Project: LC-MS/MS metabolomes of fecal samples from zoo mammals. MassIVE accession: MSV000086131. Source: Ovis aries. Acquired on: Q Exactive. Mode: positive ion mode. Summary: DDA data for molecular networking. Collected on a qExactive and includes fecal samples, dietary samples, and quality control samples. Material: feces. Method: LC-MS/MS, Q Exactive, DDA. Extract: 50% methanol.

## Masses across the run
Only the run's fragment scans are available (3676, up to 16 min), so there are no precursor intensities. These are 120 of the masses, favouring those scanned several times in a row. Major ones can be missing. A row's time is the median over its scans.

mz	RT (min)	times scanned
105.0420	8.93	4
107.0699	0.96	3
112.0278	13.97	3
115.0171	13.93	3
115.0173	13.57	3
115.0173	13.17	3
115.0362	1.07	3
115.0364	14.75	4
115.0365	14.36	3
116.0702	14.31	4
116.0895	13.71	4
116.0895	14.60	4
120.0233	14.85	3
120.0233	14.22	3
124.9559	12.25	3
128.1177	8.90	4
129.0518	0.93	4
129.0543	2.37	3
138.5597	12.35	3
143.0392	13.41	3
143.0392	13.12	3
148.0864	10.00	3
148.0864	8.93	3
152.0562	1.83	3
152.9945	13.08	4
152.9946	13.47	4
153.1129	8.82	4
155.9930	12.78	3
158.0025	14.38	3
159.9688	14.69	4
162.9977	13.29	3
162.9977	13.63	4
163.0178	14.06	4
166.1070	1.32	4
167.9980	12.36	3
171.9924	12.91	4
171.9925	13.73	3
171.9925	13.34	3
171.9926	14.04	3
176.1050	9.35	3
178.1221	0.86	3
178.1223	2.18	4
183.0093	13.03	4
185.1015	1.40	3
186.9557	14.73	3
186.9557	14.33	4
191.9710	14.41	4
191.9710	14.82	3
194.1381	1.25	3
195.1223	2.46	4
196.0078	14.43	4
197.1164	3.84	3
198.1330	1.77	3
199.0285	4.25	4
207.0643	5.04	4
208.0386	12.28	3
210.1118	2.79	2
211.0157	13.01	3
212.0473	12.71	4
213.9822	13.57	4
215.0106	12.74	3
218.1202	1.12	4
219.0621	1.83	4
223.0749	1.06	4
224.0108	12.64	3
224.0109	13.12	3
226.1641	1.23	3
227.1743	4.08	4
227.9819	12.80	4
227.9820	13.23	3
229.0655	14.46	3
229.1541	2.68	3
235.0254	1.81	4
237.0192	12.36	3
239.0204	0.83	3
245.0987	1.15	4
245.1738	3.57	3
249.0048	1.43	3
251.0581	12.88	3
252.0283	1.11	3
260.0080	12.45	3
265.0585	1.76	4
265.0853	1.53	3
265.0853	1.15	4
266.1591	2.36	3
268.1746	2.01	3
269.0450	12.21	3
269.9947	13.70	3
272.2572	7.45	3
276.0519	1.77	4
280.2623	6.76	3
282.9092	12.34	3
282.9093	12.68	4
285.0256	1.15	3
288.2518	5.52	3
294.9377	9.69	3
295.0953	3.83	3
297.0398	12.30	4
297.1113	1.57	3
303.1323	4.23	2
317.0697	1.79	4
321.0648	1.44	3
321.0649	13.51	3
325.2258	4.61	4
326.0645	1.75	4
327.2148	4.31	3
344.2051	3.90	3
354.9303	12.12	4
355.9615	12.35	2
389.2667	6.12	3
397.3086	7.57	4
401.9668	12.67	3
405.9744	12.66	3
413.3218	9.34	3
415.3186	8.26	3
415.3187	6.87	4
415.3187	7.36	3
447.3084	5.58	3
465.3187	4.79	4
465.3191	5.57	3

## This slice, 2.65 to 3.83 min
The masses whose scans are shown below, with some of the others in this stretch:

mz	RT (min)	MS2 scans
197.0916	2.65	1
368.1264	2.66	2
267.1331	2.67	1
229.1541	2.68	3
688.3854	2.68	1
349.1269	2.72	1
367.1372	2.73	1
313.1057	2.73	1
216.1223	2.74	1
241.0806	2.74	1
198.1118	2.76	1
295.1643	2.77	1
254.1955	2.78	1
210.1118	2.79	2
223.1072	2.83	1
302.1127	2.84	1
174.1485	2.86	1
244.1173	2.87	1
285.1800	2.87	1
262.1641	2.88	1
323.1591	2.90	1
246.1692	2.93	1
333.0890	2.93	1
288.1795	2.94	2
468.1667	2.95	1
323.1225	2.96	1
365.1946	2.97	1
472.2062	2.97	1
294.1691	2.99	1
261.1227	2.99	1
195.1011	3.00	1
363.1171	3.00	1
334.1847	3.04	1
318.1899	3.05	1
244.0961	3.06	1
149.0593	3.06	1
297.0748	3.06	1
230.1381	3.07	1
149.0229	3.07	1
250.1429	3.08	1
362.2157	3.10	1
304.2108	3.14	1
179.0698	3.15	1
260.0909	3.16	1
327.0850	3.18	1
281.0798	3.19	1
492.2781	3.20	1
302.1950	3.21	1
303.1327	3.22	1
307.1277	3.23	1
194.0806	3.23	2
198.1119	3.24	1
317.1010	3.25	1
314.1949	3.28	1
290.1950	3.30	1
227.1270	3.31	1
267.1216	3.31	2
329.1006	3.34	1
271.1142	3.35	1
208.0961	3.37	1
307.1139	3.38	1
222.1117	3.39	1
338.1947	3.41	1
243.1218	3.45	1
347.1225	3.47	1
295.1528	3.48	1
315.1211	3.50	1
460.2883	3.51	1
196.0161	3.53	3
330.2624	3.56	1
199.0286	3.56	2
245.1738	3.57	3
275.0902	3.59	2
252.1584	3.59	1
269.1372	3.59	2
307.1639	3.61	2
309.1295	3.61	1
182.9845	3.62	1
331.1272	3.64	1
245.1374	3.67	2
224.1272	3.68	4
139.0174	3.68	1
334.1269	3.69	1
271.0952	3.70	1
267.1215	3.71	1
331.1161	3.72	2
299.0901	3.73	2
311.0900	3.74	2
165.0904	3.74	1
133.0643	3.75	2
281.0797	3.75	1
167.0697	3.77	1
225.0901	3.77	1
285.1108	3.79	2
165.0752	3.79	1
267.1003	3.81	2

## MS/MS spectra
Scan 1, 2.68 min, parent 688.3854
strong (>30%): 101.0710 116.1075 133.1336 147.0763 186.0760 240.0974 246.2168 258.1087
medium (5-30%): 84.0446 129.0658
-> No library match. No confident formula. Low-mass fragments fit 147.0763 C5H11N2O3+, 133.1336 C6H17N2O+, 129.0658 C5H9N2O2+, 116.1075 C6H14NO+, 101.0710 C4H9N2O+, 84.0446 C4H6NO+. Possible markers: 84.0446 (glutamate or glutamine fragment).

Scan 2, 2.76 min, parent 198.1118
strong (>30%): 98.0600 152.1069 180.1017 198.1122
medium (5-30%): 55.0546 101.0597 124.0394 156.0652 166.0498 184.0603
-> Ion formula C10H16NO3+; adduct and structure open. Estimated probability 1.00.
Fragment ions: 198.1122: C10H16NO3+ (precursor) | 180.1017: C10H14NO2+ | 156.0652: C7H10NO3+ | 152.1069: C9H14NO+ | 124.0394: C6H6NO2+ | 101.0597: C5H9O2+ | 98.0600: C5H8NO+ | 55.0546: C4H7+
Ranked candidates for C10H15NO3 [M+H]+: 24% 5-(pent-4-ynoylamino)pentanoic acid, C#CCCC(=O)NCCCCC(=O)O | 76% none of these

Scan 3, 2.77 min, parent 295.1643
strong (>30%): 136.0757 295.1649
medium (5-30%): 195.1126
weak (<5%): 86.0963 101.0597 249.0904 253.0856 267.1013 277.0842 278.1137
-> Ion formula C15H23N2O4+; adduct and structure open. Estimated probability 0.99.
Fragment ions: 295.1649: C15H23N2O4+ (precursor) | 195.1126: C10H15N2O2+ | 136.0757: C8H10NO+ | 101.0597: C5H9O2+ | 86.0963: C5H12N+

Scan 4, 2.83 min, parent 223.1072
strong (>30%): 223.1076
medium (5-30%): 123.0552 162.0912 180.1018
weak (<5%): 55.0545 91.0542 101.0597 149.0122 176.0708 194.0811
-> Ion formula C11H15N2O3+; adduct and structure open. Estimated probability 0.95.
Fragment ions: 223.1076: C11H15N2O3+ (precursor) | 194.0811: C10H12NO3+ | 180.1018: C10H14NO2+ | 176.0708: C10H10NO2+ | 162.0912: C10H12NO+ | 123.0552: C6H7N2O+ | 101.0597: C5H9O2+ | 91.0542: C7H7+ | 55.0545: C4H7+

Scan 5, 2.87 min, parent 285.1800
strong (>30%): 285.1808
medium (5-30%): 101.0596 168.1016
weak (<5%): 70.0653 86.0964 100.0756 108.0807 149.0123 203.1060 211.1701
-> Tentative composition C14H25N2O4+. Estimated probability 0.57.
Fragment ions: 285.1808: C14H25N2O4+ (precursor) | 203.1060: C13H15O2+ | 168.1016: C9H14NO2+ | 108.0807: C7H10N+ | 101.0596: C5H9O2+ | 100.0756: C5H10NO+ | 86.0964: C5H12N+ | 70.0653: C4H8N+

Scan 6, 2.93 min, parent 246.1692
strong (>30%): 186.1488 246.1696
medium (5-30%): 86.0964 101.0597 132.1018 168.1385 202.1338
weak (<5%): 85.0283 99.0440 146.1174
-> Ion formula C12H24NO4+; adduct and structure open. Estimated probability 1.00.
Fragment ions: 246.1696: C12H24NO4+ (precursor) | 186.1488: C10H20NO2+ | 168.1385: C10H18NO+ | 146.1174: C7H16NO2+ | 132.1018: C6H14NO2+ | 101.0597: C5H9O2+ | 99.0440: C5H7O2+ | 86.0964: C5H12N+ | 85.0283: C4H5O2+

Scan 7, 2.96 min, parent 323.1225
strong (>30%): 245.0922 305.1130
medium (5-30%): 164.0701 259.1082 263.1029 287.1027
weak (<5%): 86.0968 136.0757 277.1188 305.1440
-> Ion C15H19N2O6+, likely [M+H]+ of C15H18N2O6; structure open. Estimated probability 0.76.
Fragment ions: 305.1130: C15H17N2O5+ | 287.1027: C15H15N2O4+ | 277.1188: C14H17N2O4+ | 263.1029: C13H15N2O4+ | 259.1082: C14H15N2O3+ | 245.0922: C13H13N2O3+ | 164.0701: C9H10NO2+

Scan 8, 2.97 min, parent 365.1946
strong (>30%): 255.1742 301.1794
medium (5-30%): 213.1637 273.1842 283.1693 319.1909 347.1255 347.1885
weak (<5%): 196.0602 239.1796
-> Ion C20H29O6+, likely [M+H]+ of C20H28O6; structure open. Estimated probability 0.94.
Fragment ions: 319.1909: C19H27O4+ | 301.1794: C19H25O3+ | 283.1693: C19H23O2+ | 273.1842: C18H25O2+ | 255.1742: C18H23O+ | 239.1796: C18H23+ | 213.1637: C16H21+
Ranked candidates for C20H28O6 [M+H]+: 9% C=C1CC23CC1(O)CC(O)C2C1(C)CCCC(C)(C(=O)O)C1C3C(=O)O | 7% Gibberellin A100, C=C1C(O)C23CC1(O)CCC2C1(C)CCCC(C)(C(=O)O)C1C3C(=O)O | 7% C=C1CC2(C=O)CC1(O)CCC2C1(C)CCCC(C)(C(=O)O)C1C(=O)O | 4% Gibberellin A123, C=C1CC23CC1(O)C(O)CC2C1(C)CCCC(C)(C(=O)O)C1C3C(=O)O | 73% none of these

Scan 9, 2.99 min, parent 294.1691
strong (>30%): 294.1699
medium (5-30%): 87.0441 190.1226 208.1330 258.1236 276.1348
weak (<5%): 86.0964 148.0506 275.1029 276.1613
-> Formula only (level 4): ion C16H24NO4+; adduct uncertain.
Fragment ions: 294.1699: C16H24NO4+ (precursor) | 276.1348: C16H20O4+• | 208.1330: C12H18NO2+ | 190.1226: C12H16NO+ | 87.0441: C4H7O2+ | 86.0964: C5H12N+

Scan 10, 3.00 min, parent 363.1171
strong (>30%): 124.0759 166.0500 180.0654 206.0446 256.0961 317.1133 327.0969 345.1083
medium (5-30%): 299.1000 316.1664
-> Ion C17H19N2O7+, likely [M+H]+ of C17H18N2O7; structure open. Estimated probability 0.82.
Fragment ions: 345.1083: C17H17N2O6+ | 327.0969: C17H15N2O5+ | 317.1133: C16H17N2O5+ | 299.1000: C13H17NO7+• | 256.0961: C15H14NO3+ | 206.0446: C10H8NO4+ | 180.0654: C9H10NO3+ | 166.0500: C8H8NO3+ | 124.0759: C7H10NO+

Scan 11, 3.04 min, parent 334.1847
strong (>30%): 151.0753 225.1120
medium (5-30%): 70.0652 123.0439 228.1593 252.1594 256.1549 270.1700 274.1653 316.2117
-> Tentative composition C15H28NO7+. Estimated probability 0.81.
Fragment ions: 274.1653: C13H24NO5+ | 270.1700: C14H24NO4+ | 256.1549: C13H22NO4+ | 252.1594: C14H22NO3+ | 228.1593: C12H22NO3+ | 225.1120: C12H17O4+ | 151.0753: C9H11O2+ | 123.0439: C7H7O2+ | 70.0652: C4H8N+

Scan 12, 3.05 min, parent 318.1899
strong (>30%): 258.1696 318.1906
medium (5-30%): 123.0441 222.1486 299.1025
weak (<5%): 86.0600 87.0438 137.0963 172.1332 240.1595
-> Ion C15H28NO6+, likely [M+H]+ of C15H27NO6; structure open. Estimated probability 0.86. Likely class: Carboxylic acids and derivatives.
Fragment ions: 318.1906: C15H28NO6+ (precursor) | 258.1696: C13H24NO4+ | 222.1486: C13H20NO2+ | 137.0963: C9H13O+ | 123.0441: C7H7O2+

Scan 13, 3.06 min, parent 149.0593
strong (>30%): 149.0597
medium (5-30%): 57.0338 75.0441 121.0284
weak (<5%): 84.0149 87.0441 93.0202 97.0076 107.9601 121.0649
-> Ion formula C9H9O2+; adduct and structure open. Possibly formed in the source. Estimated probability 0.95.
Fragment ions: 149.0597: C9H9O2+ (precursor) | 121.0649: C8H9O+ | 121.0284: C7H5O2+ | 57.0338: C3H5O+

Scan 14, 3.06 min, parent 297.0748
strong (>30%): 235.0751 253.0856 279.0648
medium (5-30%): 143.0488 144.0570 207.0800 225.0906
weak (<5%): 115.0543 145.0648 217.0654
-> Ion C17H13O5+, likely [M+H]+ of C17H12O5; structure open. Estimated probability 0.97. Likely class: Naphthalenes.
Fragment ions: 279.0648: C17H11O4+ | 253.0856: C16H13O3+ | 235.0751: C16H11O2+ | 225.0906: C15H13O2+ | 207.0800: C15H11O+ | 145.0648: C10H9O+ | 144.0570: C10H8O+• | 143.0488: C10H7O+ | 115.0543: C9H7+

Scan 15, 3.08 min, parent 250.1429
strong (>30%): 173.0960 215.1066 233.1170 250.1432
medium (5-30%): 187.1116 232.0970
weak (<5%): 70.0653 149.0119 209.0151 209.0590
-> Ion formula C14H20NO3+; adduct and structure open. Estimated probability 1.00.
Fragment ions: 250.1432: C14H20NO3+ (precursor) | 233.1170: C14H17O3+ | 215.1066: C14H15O2+ | 187.1116: C13H15O+ | 173.0960: C12H13O+

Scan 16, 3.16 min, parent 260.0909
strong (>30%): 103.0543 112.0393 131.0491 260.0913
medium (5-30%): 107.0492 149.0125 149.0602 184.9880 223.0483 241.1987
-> Ion formula C14H14NO4+; adduct and structure open. Estimated probability 0.98.
Fragment ions: 260.0913: C14H14NO4+ (precursor) | 149.0602: C9H9O2+ | 131.0491: C9H7O+ | 112.0393: C5H6NO2+ | 107.0492: C7H7O+ | 103.0543: C8H7+

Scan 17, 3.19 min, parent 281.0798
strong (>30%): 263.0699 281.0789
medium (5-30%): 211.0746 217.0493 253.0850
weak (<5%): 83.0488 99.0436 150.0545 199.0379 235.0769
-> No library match. Tentative formulas, best first: C12H14ClN4O2+ 0.10. Losses from the precursor: H2O to 263.0699, CO to 253.0850.

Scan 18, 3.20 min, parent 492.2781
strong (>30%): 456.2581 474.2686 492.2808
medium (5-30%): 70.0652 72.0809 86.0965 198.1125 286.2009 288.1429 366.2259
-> Tentative composition C22H39N5NaO6+. This ion alone may not settle the call. Estimated probability 0.53.
Fragment ions: 492.2808: C22H39N5NaO6+ (precursor) | 474.2686: C22H37N5NaO5+ | 198.1125: C10H16NO3+ | 86.0965: C5H12N+ | 72.0809: C4H10N+ | 70.0652: C4H8N+

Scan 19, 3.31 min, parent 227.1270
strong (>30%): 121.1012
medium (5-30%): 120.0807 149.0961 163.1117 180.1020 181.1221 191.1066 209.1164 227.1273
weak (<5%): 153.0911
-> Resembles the [M+H]+ spectrum of 2-Methyl-3-methoxy-4-phenylbutyric acid (COC(Cc1ccccc1)C(C)C(=O)O, m/z 209.1172); the precursor differs by +H2O. That gives C12H19O4+. Treat the relationship as a lead only.
Fragment ions: 227.1273: C12H19O4+ (precursor) | 209.1164: C12H17O3+ | 191.1066: C12H15O2+ | 181.1221: C11H17O2+ | 163.1117: C11H15O+ | 149.0961: C10H13O+ | 121.1012: C9H13+

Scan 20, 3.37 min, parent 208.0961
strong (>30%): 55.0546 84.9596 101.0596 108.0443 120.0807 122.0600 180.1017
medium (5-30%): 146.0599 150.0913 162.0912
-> Ion formula C11H14NO3+; adduct and structure open. Estimated probability 0.99.
Fragment ions: 180.1017: C10H14NO2+ | 162.0912: C10H12NO+ | 150.0913: C9H12NO+ | 146.0599: C9H8NO+ | 122.0600: C7H8NO+ | 120.0807: C8H10N+ | 108.0443: C6H6NO+ | 101.0596: C5H9O2+ | 55.0546: C4H7+
Ranked candidates: 6% 5-[2-formyl-5-(hydroxymethyl)pyrrol-1-yl]pentanoic acid, O=Cc1ccc(CO)n1CCCCC(=O)O as [M+H-H2O]+ (in silico) | 6% CC(C)C1C(=O)OCc2ccc(C=O)n21 as [M+H]+ | 3% CC(CC(=O)O)Cn1c(C=O)ccc1CO as [M+H-H2O]+ (in silico) | 85% none of these

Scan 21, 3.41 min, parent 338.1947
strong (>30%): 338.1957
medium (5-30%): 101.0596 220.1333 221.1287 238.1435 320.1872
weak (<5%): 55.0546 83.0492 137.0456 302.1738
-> Ion formula C18H28NO5+; adduct and structure open. Estimated probability 0.98.
Fragment ions: 338.1957: C18H28NO5+ (precursor) | 302.1738: C18H24NO3+ | 238.1435: C13H20NO3+ | 220.1333: C13H18NO2+ | 101.0596: C5H9O2+ | 83.0492: C5H7O+ | 55.0546: C4H7+
Ranked candidates for C18H27NO5 [M+H]+: 11% Neosarranicine, CC=C(C)C(=O)OC1CCN2CCC(COC(=O)C(=CC)CO)C12 | 5% 3,6-tigloyloxy-7-hydroxytropane, CC=C(C)C(=O)OC1CC2C(O)C(OC(=O)C(C)=CC)C(C1)N2C | 84% none of these

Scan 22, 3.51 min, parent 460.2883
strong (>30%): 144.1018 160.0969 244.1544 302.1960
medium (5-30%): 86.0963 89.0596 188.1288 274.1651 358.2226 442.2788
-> Ion formula C23H42NO8+; adduct and structure open. Estimated probability 0.94.
Fragment ions: 442.2788: C23H40NO7+ | 358.2226: C18H32NO6+ | 302.1960: C15H28NO5+ | 274.1651: C13H24NO5+ | 244.1544: C12H22NO4+ | 188.1288: C9H18NO3+ | 160.0969: C7H14NO3+ | 144.1018: C7H14NO2+ | 89.0596: C4H9O2+ | 86.0963: C5H12N+

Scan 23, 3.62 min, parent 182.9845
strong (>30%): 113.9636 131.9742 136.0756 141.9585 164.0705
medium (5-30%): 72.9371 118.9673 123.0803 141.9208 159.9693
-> Reads as iron adduct ion (FeC5H7N2O2+). This scan alone may not settle the call. Estimated probability 0.92.

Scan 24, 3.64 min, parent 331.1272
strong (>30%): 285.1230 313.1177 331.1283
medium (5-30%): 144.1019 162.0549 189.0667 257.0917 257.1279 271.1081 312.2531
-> Tentative composition C17H19N2O5+. Estimated probability 0.63.
Fragment ions: 331.1283: C17H19N2O5+ (precursor) | 313.1177: C17H17N2O4+ | 285.1230: C16H17N2O3+ | 271.1081: C15H15N2O3+ | 257.1279: C15H17N2O2+ | 257.0917: C14H13N2O3+ | 189.0667: C10H9N2O2+ | 162.0549: C9H8NO2+ | 144.1019: C7H14NO2+

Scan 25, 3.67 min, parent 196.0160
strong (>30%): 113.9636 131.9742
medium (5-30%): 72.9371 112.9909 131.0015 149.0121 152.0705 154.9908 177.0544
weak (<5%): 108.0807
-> Reads as iron adduct ion (FeC6H10N3O+). Estimated probability 0.86.

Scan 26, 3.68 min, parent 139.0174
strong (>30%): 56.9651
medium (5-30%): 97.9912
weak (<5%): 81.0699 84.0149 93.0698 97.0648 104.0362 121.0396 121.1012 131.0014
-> Reads as calcium adduct ion (CaC4H7N2O+). Estimated probability 0.92.

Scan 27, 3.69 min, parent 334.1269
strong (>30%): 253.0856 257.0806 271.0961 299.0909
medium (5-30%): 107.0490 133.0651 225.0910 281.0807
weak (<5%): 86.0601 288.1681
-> Ion formula C17H20NO6+; adduct and structure open. Estimated probability 1.00.
Fragment ions: 299.0909: C17H15O5+ | 281.0807: C17H13O4+ | 271.0961: C16H15O4+ | 257.0806: C15H13O4+ | 253.0856: C16H13O3+ | 225.0910: C15H13O2+ | 133.0651: C9H9O+ | 107.0490: C7H7O+

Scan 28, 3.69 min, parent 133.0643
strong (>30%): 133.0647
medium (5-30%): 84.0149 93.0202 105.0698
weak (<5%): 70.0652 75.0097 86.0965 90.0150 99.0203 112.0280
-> Ion formula C9H9O+; adduct and structure open. Estimated probability 0.94.
Fragment ions: 133.0647: C9H9O+ (precursor) | 105.0698: C8H9+

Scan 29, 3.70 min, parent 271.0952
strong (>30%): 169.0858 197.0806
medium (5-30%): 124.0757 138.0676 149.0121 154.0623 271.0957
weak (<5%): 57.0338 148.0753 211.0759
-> Ion formula C16H15O4+; adduct and structure open.

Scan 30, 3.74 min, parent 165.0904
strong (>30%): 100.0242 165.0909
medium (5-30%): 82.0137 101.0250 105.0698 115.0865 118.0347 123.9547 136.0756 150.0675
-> Ion formula C10H13O2+; adduct and structure open. This scan alone may not settle the call.

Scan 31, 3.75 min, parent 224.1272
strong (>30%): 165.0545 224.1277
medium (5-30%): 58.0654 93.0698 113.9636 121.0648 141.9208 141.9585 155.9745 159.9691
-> Tentative composition C12H18NO3+.

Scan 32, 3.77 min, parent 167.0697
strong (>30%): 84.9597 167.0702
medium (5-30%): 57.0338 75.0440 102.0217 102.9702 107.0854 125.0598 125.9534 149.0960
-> Ion formula C9H11O3+; adduct and structure open. This scan alone may not settle the call.

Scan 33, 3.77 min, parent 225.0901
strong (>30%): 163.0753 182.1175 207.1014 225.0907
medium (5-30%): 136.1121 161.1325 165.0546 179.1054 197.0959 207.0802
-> Tentative composition C15H13O2+.

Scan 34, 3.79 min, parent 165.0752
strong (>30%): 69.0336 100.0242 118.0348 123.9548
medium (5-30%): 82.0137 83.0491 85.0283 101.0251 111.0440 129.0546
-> Ion C6H13O5+, likely [M+H]+ of C6H12O5; structure open. Much of the strong signal is not assigned to this ion.

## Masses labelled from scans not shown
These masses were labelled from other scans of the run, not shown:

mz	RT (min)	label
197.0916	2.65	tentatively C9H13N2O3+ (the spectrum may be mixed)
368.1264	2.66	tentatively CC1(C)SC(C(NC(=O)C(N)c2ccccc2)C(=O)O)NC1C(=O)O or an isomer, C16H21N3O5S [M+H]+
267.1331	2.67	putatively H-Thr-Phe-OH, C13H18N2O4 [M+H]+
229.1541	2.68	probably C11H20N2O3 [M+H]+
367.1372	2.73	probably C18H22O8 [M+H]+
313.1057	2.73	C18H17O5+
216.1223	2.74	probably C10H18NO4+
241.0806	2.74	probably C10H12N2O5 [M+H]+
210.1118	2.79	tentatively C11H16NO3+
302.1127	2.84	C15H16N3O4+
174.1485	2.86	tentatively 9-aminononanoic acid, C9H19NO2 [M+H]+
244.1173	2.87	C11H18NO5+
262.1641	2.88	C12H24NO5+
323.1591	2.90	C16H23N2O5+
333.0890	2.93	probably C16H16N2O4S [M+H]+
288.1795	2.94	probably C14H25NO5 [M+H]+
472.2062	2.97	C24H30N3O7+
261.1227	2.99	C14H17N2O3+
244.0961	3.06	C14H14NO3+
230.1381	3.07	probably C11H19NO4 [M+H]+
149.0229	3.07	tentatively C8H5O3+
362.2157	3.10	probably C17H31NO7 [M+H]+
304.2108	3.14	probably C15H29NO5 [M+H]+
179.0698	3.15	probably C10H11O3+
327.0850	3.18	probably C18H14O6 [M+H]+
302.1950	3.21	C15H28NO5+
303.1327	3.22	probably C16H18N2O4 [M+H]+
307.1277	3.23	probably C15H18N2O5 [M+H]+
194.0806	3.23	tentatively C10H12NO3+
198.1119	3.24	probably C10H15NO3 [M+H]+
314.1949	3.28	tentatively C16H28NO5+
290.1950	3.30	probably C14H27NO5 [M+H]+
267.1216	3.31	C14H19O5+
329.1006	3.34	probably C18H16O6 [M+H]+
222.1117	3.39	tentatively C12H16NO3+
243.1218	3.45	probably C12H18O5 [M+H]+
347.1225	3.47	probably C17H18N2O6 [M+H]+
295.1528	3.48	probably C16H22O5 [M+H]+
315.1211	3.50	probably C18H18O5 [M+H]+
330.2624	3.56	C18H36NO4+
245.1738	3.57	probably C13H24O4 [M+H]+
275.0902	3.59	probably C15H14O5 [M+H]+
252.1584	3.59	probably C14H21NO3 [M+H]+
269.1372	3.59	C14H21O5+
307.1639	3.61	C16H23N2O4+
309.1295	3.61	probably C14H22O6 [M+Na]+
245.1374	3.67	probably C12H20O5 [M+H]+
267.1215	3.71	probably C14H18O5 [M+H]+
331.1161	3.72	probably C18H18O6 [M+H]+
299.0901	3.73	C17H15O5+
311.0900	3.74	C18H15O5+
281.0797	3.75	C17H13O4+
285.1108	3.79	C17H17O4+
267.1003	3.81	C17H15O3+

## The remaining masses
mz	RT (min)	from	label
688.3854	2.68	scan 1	unassigned
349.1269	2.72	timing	probably [M+H-H2O]+ of the molecule that gives 367.1372 (C18H22O8)
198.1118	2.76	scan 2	C10H16NO3+
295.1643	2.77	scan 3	C15H23N2O4+
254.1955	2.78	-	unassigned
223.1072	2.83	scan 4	C11H15N2O3+
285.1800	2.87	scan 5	tentatively C14H25N2O4+
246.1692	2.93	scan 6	C12H24NO4+
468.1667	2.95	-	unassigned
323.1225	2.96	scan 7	probably C15H18N2O6 [M+H]+
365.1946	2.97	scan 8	probably C20H28O6 [M+H]+
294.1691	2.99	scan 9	C16H24NO4+
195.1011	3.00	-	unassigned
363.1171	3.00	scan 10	probably C17H18N2O7 [M+H]+
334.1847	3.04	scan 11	tentatively C15H28NO7+
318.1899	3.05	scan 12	probably C15H27NO6 [M+H]+
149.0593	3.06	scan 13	C9H9O2+
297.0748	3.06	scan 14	probably C17H12O5 [M+H]+
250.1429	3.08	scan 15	C14H20NO3+
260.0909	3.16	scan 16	C14H14NO4+
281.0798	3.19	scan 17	unassigned
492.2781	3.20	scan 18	tentatively C22H39N5NaO6+
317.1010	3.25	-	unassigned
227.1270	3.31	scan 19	C12H19O4+
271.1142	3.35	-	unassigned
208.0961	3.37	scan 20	C11H14NO3+
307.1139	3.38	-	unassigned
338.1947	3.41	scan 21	C18H28NO5+
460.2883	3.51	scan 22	C23H42NO8+
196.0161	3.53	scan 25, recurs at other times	probably an iron adduct ion (perhaps background, or a peak's tail)
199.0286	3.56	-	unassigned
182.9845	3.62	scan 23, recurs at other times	probably an iron adduct ion (perhaps background, or a peak's tail)
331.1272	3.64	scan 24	tentatively C17H19N2O5+
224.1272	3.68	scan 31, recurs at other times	tentatively C12H18NO3+ (perhaps background, or a peak's tail)
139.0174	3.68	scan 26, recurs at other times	probably a calcium adduct ion (perhaps background, or a peak's tail)
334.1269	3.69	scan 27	C17H20NO6+
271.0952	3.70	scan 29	probably C16H15O4+
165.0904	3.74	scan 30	probably C10H13O2+
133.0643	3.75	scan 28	C9H9O+
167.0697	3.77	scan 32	probably C9H11O3+
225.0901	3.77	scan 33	tentatively C15H13O2+
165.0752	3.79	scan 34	probably C6H12O5 [M+H]+ (the spectrum may be mixed)

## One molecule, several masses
- At 2.73 min, 2 masses probably come from one molecule, C18H22O8: 367.1372 [M+H]+ and 349.1269 [M+H-H2O]+.